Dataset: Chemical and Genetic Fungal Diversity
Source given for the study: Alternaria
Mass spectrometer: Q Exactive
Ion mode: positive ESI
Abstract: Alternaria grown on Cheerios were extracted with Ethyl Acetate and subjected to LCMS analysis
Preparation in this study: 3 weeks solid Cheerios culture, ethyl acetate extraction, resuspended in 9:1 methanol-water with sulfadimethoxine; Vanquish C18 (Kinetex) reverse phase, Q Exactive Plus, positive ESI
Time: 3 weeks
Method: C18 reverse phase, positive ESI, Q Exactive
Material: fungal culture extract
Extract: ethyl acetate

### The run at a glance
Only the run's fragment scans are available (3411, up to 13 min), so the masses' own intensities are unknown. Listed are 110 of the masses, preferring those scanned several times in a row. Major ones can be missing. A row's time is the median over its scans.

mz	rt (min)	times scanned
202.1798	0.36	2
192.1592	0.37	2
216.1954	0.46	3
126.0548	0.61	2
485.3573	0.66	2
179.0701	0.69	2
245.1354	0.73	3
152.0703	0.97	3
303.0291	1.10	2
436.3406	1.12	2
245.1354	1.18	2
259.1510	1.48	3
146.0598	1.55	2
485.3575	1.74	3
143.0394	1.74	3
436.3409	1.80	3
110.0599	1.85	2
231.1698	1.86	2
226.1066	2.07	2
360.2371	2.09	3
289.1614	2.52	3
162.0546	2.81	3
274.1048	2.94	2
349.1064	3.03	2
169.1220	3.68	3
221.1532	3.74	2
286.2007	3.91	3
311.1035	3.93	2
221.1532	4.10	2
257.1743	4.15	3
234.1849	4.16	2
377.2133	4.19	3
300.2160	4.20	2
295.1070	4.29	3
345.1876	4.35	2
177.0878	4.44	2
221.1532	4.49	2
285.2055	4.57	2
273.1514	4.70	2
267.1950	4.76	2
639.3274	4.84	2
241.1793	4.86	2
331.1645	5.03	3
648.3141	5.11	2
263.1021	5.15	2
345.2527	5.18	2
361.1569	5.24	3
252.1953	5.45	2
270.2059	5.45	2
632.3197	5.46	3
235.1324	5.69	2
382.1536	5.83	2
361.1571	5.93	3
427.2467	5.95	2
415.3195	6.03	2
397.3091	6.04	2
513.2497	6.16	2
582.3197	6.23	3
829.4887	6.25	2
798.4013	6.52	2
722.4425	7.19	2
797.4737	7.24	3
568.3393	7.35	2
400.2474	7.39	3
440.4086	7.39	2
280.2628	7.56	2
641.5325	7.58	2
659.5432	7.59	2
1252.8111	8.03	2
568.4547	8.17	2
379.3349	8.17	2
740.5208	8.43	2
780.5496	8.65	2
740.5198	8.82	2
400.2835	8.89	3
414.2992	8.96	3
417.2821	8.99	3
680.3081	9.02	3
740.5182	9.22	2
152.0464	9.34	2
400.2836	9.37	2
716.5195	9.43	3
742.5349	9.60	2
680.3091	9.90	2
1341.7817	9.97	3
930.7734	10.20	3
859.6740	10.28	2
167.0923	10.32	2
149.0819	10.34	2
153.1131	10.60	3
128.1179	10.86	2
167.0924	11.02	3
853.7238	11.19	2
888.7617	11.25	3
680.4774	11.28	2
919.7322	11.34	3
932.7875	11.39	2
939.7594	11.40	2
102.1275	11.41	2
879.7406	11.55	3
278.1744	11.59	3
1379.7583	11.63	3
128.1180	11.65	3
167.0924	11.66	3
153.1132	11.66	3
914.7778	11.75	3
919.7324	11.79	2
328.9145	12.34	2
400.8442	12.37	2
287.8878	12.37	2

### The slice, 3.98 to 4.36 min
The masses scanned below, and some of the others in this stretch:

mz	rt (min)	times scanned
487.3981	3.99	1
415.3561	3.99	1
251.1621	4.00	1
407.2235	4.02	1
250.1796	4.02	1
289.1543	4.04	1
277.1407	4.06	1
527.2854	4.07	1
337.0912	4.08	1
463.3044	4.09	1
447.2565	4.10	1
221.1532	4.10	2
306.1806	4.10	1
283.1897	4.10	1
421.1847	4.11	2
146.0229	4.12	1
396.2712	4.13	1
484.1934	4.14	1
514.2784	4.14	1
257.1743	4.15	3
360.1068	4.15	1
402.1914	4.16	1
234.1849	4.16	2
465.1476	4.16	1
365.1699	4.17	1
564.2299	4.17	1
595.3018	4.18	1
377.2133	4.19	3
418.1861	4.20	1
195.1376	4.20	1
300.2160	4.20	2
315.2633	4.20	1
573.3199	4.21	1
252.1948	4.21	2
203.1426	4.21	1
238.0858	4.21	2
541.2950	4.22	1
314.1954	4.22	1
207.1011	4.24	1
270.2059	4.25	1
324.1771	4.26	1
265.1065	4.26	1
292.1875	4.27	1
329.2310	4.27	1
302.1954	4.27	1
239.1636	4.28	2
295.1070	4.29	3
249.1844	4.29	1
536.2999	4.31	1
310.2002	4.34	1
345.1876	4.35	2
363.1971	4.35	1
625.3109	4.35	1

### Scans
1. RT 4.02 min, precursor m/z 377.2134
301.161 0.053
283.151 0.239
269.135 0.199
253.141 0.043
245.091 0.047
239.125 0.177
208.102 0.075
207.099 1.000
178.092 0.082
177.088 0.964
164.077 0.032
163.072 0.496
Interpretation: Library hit: COCN(CO)c1nc(N(COC)COC)nc(N(COC)COC)n1; C14H28N6O6; [M+H]+.
Fragment ions: 301.161: C11H21N6O4+ loss of C3H8O2 | 283.151: C11H19N6O3+ | 207.099: C8H11N6O+ | 177.088: C7H9N6+ | 163.072: C6H7N6+

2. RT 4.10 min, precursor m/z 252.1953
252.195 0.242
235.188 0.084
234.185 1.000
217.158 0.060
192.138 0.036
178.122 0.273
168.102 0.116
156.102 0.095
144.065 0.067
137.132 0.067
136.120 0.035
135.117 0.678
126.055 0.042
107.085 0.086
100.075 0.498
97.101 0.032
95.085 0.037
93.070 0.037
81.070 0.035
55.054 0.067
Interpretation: Composition C15H26NO2+; not identified further. Confidence 1.00.
Fragment ions: 252.195: precursor | 234.185: C15H24NO+ loss of H2O | 217.158: C15H21O+ loss of H2O + NH3 | 178.122: C11H16NO+ loss of C4H10O | 168.102: C9H14NO2+ loss of C6H12 | 156.102: C8H14NO2+ loss of C7H12 | 137.132: C10H17+ | 135.117: C10H15+ | 126.055: C6H8NO2+ | 107.085: C8H11+ | 100.075: C5H10NO+ | 55.054: C4H7+

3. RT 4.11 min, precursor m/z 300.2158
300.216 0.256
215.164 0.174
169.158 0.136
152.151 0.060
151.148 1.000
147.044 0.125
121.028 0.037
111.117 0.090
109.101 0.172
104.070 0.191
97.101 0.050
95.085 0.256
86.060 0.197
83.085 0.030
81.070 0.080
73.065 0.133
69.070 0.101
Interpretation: Composition C16H30NO4+; not identified further. Confidence 0.98.
Fragment ions: 300.216: precursor | 215.164: C12H23O3+ loss of C4H7NO | 169.158: C11H21O+ | 151.148: C11H19+ | 147.044: C9H7O2+ | 111.117: C8H15+ | 109.101: C8H13+ | 104.070: C4H10NO2+ | 97.101: C7H13+ | 95.085: C7H11+ | 86.060: C4H8NO+ | 81.070: C6H9+ | 73.065: C4H9O+ | 69.070: C5H9+

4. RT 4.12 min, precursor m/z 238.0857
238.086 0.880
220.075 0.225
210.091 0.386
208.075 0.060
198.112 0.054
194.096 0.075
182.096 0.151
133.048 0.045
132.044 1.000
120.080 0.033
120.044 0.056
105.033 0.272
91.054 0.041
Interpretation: Composition C15H12NO2+; not identified further. Confidence 1.00.
Fragment ions: 238.086: precursor | 220.075: C15H10NO+ loss of H2O | 210.091: C14H12NO+ loss of CO | 208.075: C14H10NO+ loss of CH2O | 194.096: C14H12N+ loss of CO2 | 182.096: C13H12N+ loss of C2O2 | 132.044: C8H6NO+ | 120.044: C7H6NO+ | 105.033: C7H5O+ | 91.054: C7H7+

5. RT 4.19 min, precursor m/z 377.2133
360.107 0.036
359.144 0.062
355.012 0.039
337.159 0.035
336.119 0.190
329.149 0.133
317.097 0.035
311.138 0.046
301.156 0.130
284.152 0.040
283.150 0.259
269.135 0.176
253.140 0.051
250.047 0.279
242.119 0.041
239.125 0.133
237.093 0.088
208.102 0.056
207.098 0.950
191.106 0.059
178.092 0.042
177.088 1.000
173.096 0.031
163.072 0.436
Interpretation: Likely COCN(CO)c1nc(N(COC)COC)nc(N(COC)COC)n1 (C14H28N6O6, [M+H]+). A better scan would help confirm this. Confidence 0.72.
Fragment ions: 283.150: C11H19N6O3+ | 207.098: C8H11N6O+ | 177.088: C7H9N6+ | 163.072: C6H7N6+
Ranked candidates for C14H28N6O6 [M+H]+: 0.72 COCN(CO)c1nc(N(COC)COC)nc(N(COC)COC)n1 | 0.28 not listed

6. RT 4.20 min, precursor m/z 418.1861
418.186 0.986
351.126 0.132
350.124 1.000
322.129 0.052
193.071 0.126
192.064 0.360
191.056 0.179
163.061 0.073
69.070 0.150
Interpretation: Precursor loses C5H8 to 350.124. By mass alone: 69.070 C5H9+. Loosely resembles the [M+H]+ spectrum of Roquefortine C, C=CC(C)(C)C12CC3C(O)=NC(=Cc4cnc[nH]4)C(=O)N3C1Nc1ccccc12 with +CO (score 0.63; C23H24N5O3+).

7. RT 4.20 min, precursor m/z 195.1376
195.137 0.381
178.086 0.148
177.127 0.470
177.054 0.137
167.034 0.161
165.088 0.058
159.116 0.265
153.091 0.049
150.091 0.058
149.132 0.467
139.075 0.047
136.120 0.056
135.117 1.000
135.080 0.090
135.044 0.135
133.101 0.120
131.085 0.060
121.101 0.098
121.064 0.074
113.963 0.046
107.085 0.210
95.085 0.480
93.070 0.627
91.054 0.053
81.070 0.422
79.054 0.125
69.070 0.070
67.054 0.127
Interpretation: Composition C12H19O2+; not identified further. Confidence 1.00.
Fragment ions: 195.137: precursor | 177.127: C12H17O+ loss of H2O | 159.116: C12H15+ loss of 2 H2O | 153.091: C9H13O2+ loss of C3H6 | 149.132: C11H17+ loss of CH2O2 | 139.075: C8H11O2+ loss of C4H8 | 135.117: C10H15+ loss of C2H4O2 | 135.080: C9H11O+ loss of C3H8O | 133.101: C10H13+ loss of C2H6O2 | 131.085: C10H11+ | 121.101: C9H13+ loss of C3H6O2 | 121.064: C8H9O+ loss of C4H10O | 107.085: C8H11+ loss of C4H8O2 | 95.085: C7H11+ | 93.070: C7H9+ | 91.054: C7H7+ | 81.070: C6H9+ | 79.054: C6H7+ | 69.070: C5H9+ | 67.054: C5H7+

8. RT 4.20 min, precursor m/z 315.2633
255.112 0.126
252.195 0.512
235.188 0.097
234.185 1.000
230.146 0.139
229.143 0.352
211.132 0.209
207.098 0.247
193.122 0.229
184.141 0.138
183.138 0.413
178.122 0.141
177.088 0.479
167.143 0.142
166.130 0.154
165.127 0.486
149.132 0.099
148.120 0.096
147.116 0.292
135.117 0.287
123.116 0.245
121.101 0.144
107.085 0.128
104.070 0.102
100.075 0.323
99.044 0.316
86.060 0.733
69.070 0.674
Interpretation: By mass alone: 167.143 C11H19O+, 123.116 C9H15+, 107.085 C8H11+, 104.070 C4H10NO2+, 100.075 C5H10NO+, 99.044 C5H7O2+, 86.060 C4H8NO+, 69.070 C5H9+. Formula candidates: C17H35N2O3+, score 0.33.

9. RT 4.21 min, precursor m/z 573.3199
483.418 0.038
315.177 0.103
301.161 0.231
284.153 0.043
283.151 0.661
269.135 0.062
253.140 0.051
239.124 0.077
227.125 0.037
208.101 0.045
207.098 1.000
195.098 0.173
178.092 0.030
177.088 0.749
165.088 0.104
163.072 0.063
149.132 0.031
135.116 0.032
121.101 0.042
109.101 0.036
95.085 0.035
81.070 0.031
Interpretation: Best ion formula, uncertain: C36H45O6+. This ion alone may not settle the call. Some main peaks are unassigned, so the spectrum may be mixed.

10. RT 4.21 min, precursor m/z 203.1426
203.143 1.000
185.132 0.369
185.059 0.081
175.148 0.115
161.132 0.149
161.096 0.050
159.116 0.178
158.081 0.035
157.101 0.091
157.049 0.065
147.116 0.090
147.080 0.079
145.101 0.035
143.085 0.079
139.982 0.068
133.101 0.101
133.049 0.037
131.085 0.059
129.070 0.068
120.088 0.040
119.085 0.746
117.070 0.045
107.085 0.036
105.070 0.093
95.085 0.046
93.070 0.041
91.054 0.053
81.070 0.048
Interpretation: Composition C14H19O+; not identified further. Confidence 1.00.
Fragment ions: 203.143: precursor | 185.132: C14H17+ loss of H2O | 175.148: C13H19+ loss of CO | 161.132: C12H17+ loss of C2H2O | 161.096: C11H13O+ loss of C3H6 | 159.116: C12H15+ loss of C2H4O | 157.101: C12H13+ loss of C2H6O | 147.116: C11H15+ loss of C3H4O | 147.080: C10H11O+ loss of C4H8 | 145.101: C11H13+ loss of C3H6O | 143.085: C11H11+ loss of C3H8O | 133.101: C10H13+ loss of C4H6O | 131.085: C10H11+ loss of C4H8O | 129.070: C10H9+ loss of C4H10O | 119.085: C9H11+ loss of C5H8O | 117.070: C9H9+ loss of C5H10O | 107.085: C8H11+ loss of C6H8O | 105.070: C8H9+ loss of C6H10O | 95.085: C7H11+ | 93.070: C7H9+ | 91.054: C7H7+ | 81.070: C6H9+

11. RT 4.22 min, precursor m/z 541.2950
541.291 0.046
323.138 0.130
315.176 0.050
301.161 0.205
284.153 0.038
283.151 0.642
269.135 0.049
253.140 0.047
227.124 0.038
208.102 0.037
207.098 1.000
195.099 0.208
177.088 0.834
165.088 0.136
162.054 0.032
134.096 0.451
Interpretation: Best ion formula, uncertain: C26H46NaO10+. A better scan would help confirm this. Confidence 0.50.
Fragment ions: 541.291: precursor | 315.176: C14H28NaO6+ | 301.161: C13H26NaO6+ | 283.151: C13H24NaO5+ | 269.135: C12H22NaO5+ | 253.140: C12H22NaO4+ | 207.098: C10H16NaO3+ | 195.099: C9H16NaO3+ | 177.088: C9H14NaO2+ | 165.088: C8H14NaO2+

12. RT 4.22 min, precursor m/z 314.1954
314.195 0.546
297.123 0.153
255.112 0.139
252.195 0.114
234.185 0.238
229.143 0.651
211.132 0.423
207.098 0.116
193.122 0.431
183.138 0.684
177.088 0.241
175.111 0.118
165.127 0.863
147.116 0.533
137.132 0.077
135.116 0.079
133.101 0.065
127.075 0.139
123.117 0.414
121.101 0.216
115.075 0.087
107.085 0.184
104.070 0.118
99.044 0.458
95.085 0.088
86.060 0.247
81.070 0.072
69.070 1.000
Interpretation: Best ion formula, uncertain: C16H28NO5+. A better scan would help confirm this. Confidence 0.81.
Fragment ions: 314.195: precursor | 252.195: C15H26NO2+ loss of CH2O3 | 234.185: C15H24NO+ loss of CH4O4 | 229.143: C12H21O4+ loss of C4H7NO | 211.132: C12H19O3+ | 193.122: C12H17O2+ | 183.138: C11H19O2+ | 165.127: C11H17O+ | 147.116: C11H15+ | 137.132: C10H17+ | 135.116: C10H15+ | 133.101: C10H13+ | 127.075: C7H11O2+ | 123.117: C9H15+ | 121.101: C9H13+ | 115.075: C6H11O2+ | 107.085: C8H11+ | 104.070: C4H10NO2+ | 99.044: C5H7O2+ | 95.085: C7H11+ | 86.060: C4H8NO+ | 81.070: C6H9+ | 69.070: C5H9+

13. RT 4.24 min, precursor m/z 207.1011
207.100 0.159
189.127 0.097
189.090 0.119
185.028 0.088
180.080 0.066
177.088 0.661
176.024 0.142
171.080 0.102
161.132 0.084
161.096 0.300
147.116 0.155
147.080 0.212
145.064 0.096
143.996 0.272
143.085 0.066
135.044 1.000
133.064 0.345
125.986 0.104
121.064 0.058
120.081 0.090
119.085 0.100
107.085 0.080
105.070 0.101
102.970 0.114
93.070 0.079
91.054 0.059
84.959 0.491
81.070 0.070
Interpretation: Composition C12H15O3+; not identified further. Confidence 0.99.
Fragment ions: 207.100: precursor | 189.090: C12H13O2+ loss of H2O | 171.080: C12H11O+ loss of 2 H2O | 161.096: C11H13O+ loss of CH2O2 | 147.080: C10H11O+ loss of C2H4O2 | 145.064: C10H9O+ loss of C2H6O2 | 143.085: C11H11+ loss of CH2O2 + H2O | 135.044: C8H7O2+ loss of C4H8O | 133.064: C9H9O+ loss of C3H6O2 | 121.064: C8H9O+ loss of C4H6O2 | 119.085: C9H11+ loss of C3H4O3 | 107.085: C8H11+ | 105.070: C8H9+ | 93.070: C7H9+ | 91.054: C7H7+ | 81.070: C6H9+

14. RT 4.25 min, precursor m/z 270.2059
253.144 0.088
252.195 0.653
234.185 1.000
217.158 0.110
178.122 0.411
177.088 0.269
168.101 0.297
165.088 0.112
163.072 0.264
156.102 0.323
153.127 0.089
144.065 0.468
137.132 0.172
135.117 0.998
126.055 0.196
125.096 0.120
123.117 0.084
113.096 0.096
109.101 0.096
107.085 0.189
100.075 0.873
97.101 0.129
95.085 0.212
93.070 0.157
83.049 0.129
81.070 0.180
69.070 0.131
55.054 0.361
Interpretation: Composition C15H28NO3+; not identified further. Confidence 1.00.
Fragment ions: 252.195: C15H26NO2+ loss of H2O | 234.185: C15H24NO+ loss of 2 H2O | 217.158: C15H21O+ loss of 2 H2O + NH3 | 168.101: C9H14NO2+ | 156.102: C8H14NO2+ | 153.127: C10H17O+ | 144.065: C6H10NO3+ | 137.132: C10H17+ | 135.117: C10H15+ | 126.055: C6H8NO2+ | 125.096: C8H13O+ | 123.117: C9H15+ | 113.096: C7H13O+ | 109.101: C8H13+ | 107.085: C8H11+ | 100.075: C5H10NO+ | 97.101: C7H13+ | 95.085: C7H11+ | 93.070: C7H9+ | 83.049: C5H7O+ | 81.070: C6H9+ | 69.070: C5H9+ | 55.054: C4H7+

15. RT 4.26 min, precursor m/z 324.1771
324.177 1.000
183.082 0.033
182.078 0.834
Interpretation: Best ion formula, uncertain: C15H27NNaO5+. Confidence 0.74.
Fragment ions: 324.177: precursor | 182.078: C7H13NNaO3+
Ranked candidates for C15H27NO5 [M+Na]+: 0.12 COCC1(C(=O)O)CCN(C(=O)C(C)OCCC(C)C)C1 | 0.88 not listed

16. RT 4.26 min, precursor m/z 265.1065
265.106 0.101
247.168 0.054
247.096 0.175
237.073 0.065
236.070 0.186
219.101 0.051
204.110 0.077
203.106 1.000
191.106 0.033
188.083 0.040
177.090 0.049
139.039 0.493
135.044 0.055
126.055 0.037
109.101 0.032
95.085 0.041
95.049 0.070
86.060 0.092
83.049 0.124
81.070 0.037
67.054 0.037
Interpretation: Composition C14H17O5+; not identified further. Confidence 1.00.
Fragment ions: 265.106: precursor | 247.096: C14H15O4+ loss of H2O | 219.101: C13H15O3+ loss of CH2O2 | 203.106: C13H15O2+ loss of CH2O3 | 177.090: C11H13O2+ loss of C3H4O3 | 139.039: C7H7O3+ | 135.044: C8H7O2+ | 95.085: C7H11+ | 95.049: C6H7O+ | 83.049: C5H7O+

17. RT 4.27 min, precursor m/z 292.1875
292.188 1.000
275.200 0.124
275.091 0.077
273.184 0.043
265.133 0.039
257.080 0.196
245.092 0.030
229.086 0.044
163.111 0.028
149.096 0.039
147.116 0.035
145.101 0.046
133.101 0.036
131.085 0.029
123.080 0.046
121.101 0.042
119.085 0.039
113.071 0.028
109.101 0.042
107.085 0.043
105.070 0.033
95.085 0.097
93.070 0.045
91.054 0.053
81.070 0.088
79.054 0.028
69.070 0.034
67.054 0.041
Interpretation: Ion C15H27NNaO3+, likely [M+Na]+ of C15H27NO3; structure open. This ion alone may not settle the call. Confidence 0.79.
Fragment ions: 292.188: precursor | 163.111: C11H15O+ | 149.096: C10H13O+ | 147.116: C11H15+ | 145.101: C11H13+ | 133.101: C10H13+ | 131.085: C10H11+ | 123.080: C8H11O+ | 121.101: C9H13+ | 119.085: C9H11+ | 109.101: C8H13+ | 107.085: C8H11+ | 105.070: C8H9+ | 95.085: C7H11+ | 93.070: C7H9+ | 91.054: C7H7+ | 81.070: C6H9+ | 79.054: C6H7+ | 69.070: C5H9+ | 67.054: C5H7+

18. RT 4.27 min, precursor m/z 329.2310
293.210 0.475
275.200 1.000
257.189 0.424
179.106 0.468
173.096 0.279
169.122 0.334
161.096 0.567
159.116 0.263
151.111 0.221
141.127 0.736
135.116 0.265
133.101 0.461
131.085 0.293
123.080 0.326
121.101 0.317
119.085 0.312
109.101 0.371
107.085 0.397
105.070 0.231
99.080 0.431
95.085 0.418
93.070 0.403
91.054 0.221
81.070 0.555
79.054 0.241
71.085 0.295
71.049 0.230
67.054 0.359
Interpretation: Composition C18H33O5+; not identified further. Confidence 0.98.
Fragment ions: 293.210: C18H29O3+ loss of 2 H2O | 275.200: C18H27O2+ loss of 3 H2O | 257.189: C18H25O+ | 179.106: C11H15O2+ | 173.096: C12H13O+ | 169.122: C10H17O2+ | 161.096: C11H13O+ | 159.116: C12H15+ | 151.111: C10H15O+ | 141.127: C9H17O+ | 135.116: C10H15+ | 133.101: C10H13+ | 131.085: C10H11+ | 123.080: C8H11O+ | 121.101: C9H13+ | 119.085: C9H11+ | 109.101: C8H13+ | 107.085: C8H11+ | 105.070: C8H9+ | 99.080: C6H11O+ | 95.085: C7H11+ | 93.070: C7H9+ | 91.054: C7H7+ | 81.070: C6H9+ | 79.054: C6H7+ | 71.085: C5H11+ | 71.049: C4H7O+ | 67.054: C5H7+

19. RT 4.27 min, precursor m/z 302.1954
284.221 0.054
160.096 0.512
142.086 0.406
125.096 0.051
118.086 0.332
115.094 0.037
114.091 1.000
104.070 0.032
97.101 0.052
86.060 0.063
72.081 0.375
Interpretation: Ion C15H28NO5+, likely [M+H]+ of C15H27NO5; structure open. Confidence 0.98.
Fragment ions: 160.096: C7H14NO3+ | 142.086: C7H12NO2+ | 125.096: C8H13O+ | 118.086: C5H12NO2+ | 114.091: C6H12NO+ | 97.101: C7H13+ | 86.060: C4H8NO+ | 72.081: C4H10N+

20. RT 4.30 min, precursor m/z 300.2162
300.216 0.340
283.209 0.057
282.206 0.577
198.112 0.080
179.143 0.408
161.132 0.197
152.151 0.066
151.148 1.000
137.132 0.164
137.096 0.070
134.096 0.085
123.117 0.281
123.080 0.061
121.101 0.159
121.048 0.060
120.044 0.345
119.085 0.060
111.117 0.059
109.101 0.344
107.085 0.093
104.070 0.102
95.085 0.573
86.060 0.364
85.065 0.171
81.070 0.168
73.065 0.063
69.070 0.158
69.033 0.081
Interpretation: Composition C16H30NO4+; not identified further. Confidence 0.99.
Fragment ions: 300.216: precursor | 282.206: C16H28NO3+ loss of H2O | 198.112: C10H16NO3+ | 179.143: C12H19O+ | 161.132: C12H17+ | 151.148: C11H19+ | 137.132: C10H17+ | 137.096: C9H13O+ | 134.096: C9H12N+ | 123.117: C9H15+ | 123.080: C8H11O+ | 121.101: C9H13+ | 120.044: C7H6NO+ | 119.085: C9H11+ | 111.117: C8H15+ | 109.101: C8H13+ | 107.085: C8H11+ | 104.070: C4H10NO2+ | 95.085: C7H11+ | 86.060: C4H8NO+ | 85.065: C5H9O+ | 81.070: C6H9+ | 73.065: C4H9O+ | 69.070: C5H9+ | 69.033: C4H5O+

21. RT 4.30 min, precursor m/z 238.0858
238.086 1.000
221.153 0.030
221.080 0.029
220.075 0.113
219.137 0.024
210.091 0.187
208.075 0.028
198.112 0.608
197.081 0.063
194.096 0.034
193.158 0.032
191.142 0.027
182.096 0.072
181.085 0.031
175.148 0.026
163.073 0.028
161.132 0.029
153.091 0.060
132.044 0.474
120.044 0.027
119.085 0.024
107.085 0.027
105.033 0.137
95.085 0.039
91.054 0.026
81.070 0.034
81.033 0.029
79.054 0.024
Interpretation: Ion C15H12NO2+, likely [M+H]+ of C15H11NO2; structure open. Confidence 0.79.
Fragment ions: 238.086: precursor | 220.075: C15H10NO+ loss of H2O | 210.091: C14H12NO+ loss of CO | 208.075: C14H10NO+ loss of CH2O | 194.096: C14H12N+ loss of CO2 | 182.096: C13H12N+ loss of C2O2 | 132.044: C8H6NO+ | 120.044: C7H6NO+ | 105.033: C7H5O+ | 91.054: C7H7+ | 81.033: C5H5O+

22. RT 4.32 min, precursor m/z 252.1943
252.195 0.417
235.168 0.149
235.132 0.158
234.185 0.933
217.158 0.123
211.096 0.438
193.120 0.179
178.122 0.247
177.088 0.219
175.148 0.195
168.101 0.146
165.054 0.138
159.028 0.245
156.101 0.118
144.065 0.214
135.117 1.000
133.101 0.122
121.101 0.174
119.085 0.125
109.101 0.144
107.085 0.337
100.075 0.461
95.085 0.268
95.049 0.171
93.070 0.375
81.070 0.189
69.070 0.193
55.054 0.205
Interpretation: Composition C15H26NO2+; not identified further. Confidence 1.00.
Fragment ions: 252.195: precursor | 235.168: C15H23O2+ loss of NH3 | 234.185: C15H24NO+ loss of H2O | 217.158: C15H21O+ loss of H2O + NH3 | 178.122: C11H16NO+ loss of C4H10O | 175.148: C13H19+ loss of C2H7NO2 | 168.101: C9H14NO2+ loss of C6H12 | 156.101: C8H14NO2+ loss of C7H12 | 135.117: C10H15+ | 133.101: C10H13+ | 121.101: C9H13+ | 119.085: C9H11+ | 109.101: C8H13+ | 107.085: C8H11+ | 100.075: C5H10NO+ | 95.085: C7H11+ | 95.049: C6H7O+ | 93.070: C7H9+ | 81.070: C6H9+ | 69.070: C5H9+ | 55.054: C4H7+

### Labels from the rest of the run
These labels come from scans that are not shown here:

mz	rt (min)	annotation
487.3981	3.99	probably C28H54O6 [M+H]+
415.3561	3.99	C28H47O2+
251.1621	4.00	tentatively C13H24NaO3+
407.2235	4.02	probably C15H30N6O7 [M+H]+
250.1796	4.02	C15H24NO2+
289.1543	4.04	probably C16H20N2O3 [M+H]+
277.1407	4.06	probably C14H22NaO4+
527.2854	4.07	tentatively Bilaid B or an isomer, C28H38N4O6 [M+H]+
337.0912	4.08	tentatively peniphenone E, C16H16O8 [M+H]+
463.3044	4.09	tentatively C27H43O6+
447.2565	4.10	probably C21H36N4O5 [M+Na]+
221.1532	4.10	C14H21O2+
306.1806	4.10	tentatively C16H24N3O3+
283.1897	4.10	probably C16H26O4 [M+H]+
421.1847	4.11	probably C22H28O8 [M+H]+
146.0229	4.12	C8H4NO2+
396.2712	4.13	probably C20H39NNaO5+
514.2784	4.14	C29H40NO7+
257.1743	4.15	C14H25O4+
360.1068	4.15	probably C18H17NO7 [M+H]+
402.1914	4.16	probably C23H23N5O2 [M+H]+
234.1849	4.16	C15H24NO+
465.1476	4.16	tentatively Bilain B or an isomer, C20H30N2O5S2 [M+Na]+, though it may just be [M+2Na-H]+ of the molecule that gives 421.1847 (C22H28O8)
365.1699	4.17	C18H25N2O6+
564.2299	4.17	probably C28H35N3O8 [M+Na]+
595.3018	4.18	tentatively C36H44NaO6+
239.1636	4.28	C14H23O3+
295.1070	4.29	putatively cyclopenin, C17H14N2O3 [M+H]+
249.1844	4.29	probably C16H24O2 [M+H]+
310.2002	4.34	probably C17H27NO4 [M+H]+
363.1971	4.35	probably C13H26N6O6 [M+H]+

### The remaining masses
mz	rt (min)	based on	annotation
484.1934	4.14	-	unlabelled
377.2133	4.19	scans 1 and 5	putatively COCN(CO)c1nc(N(COC)COC)nc(N(COC)COC)n1, C14H28N6O6 [M+H]+, usually a lab contaminant
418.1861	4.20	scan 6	unlabelled
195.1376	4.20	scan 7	C12H19O2+
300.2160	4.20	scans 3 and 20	C16H30NO4+
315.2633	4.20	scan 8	unlabelled
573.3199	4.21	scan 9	tentatively C36H45O6+ (the spectrum may be mixed)
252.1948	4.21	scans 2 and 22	C15H26NO2+
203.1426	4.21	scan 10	C14H19O+
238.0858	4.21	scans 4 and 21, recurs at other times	probably C15H11NO2 [M+H]+ (perhaps background, or a peak's tail)
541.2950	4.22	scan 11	tentatively C26H46NaO10+
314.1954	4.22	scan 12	tentatively C16H28NO5+
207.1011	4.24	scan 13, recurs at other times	C12H15O3+ (perhaps background, or a peak's tail)
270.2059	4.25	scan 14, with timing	probably [M+H]+ of the molecule that gives 292.1875 (C15H27NO3)
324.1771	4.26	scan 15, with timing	probably [M+Na]+ of the molecule that gives 302.1954 (C15H27NO5)
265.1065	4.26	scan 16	C14H17O5+
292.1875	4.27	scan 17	probably C15H27NO3 [M+Na]+
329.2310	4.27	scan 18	C18H33O5+
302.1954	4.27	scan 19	probably C15H27NO5 [M+H]+
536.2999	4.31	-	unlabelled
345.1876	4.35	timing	probably [M+H-H2O]+ of the molecule that gives 363.1971 (C13H26N6O6)
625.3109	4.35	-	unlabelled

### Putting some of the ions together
- At 4.27 min, 2 masses probably come from one molecule, C15H27NO3: 292.1875 [M+Na]+ and 270.2059 [M+H]+.
- At 4.27 min, 2 masses probably come from one molecule, C15H27NO5: 302.1954 [M+H]+ and 324.1771 [M+Na]+.
- At 4.35 min, 2 masses probably come from one molecule, C13H26N6O6: 363.1971 [M+H]+ and 345.1876 [M+H-H2O]+.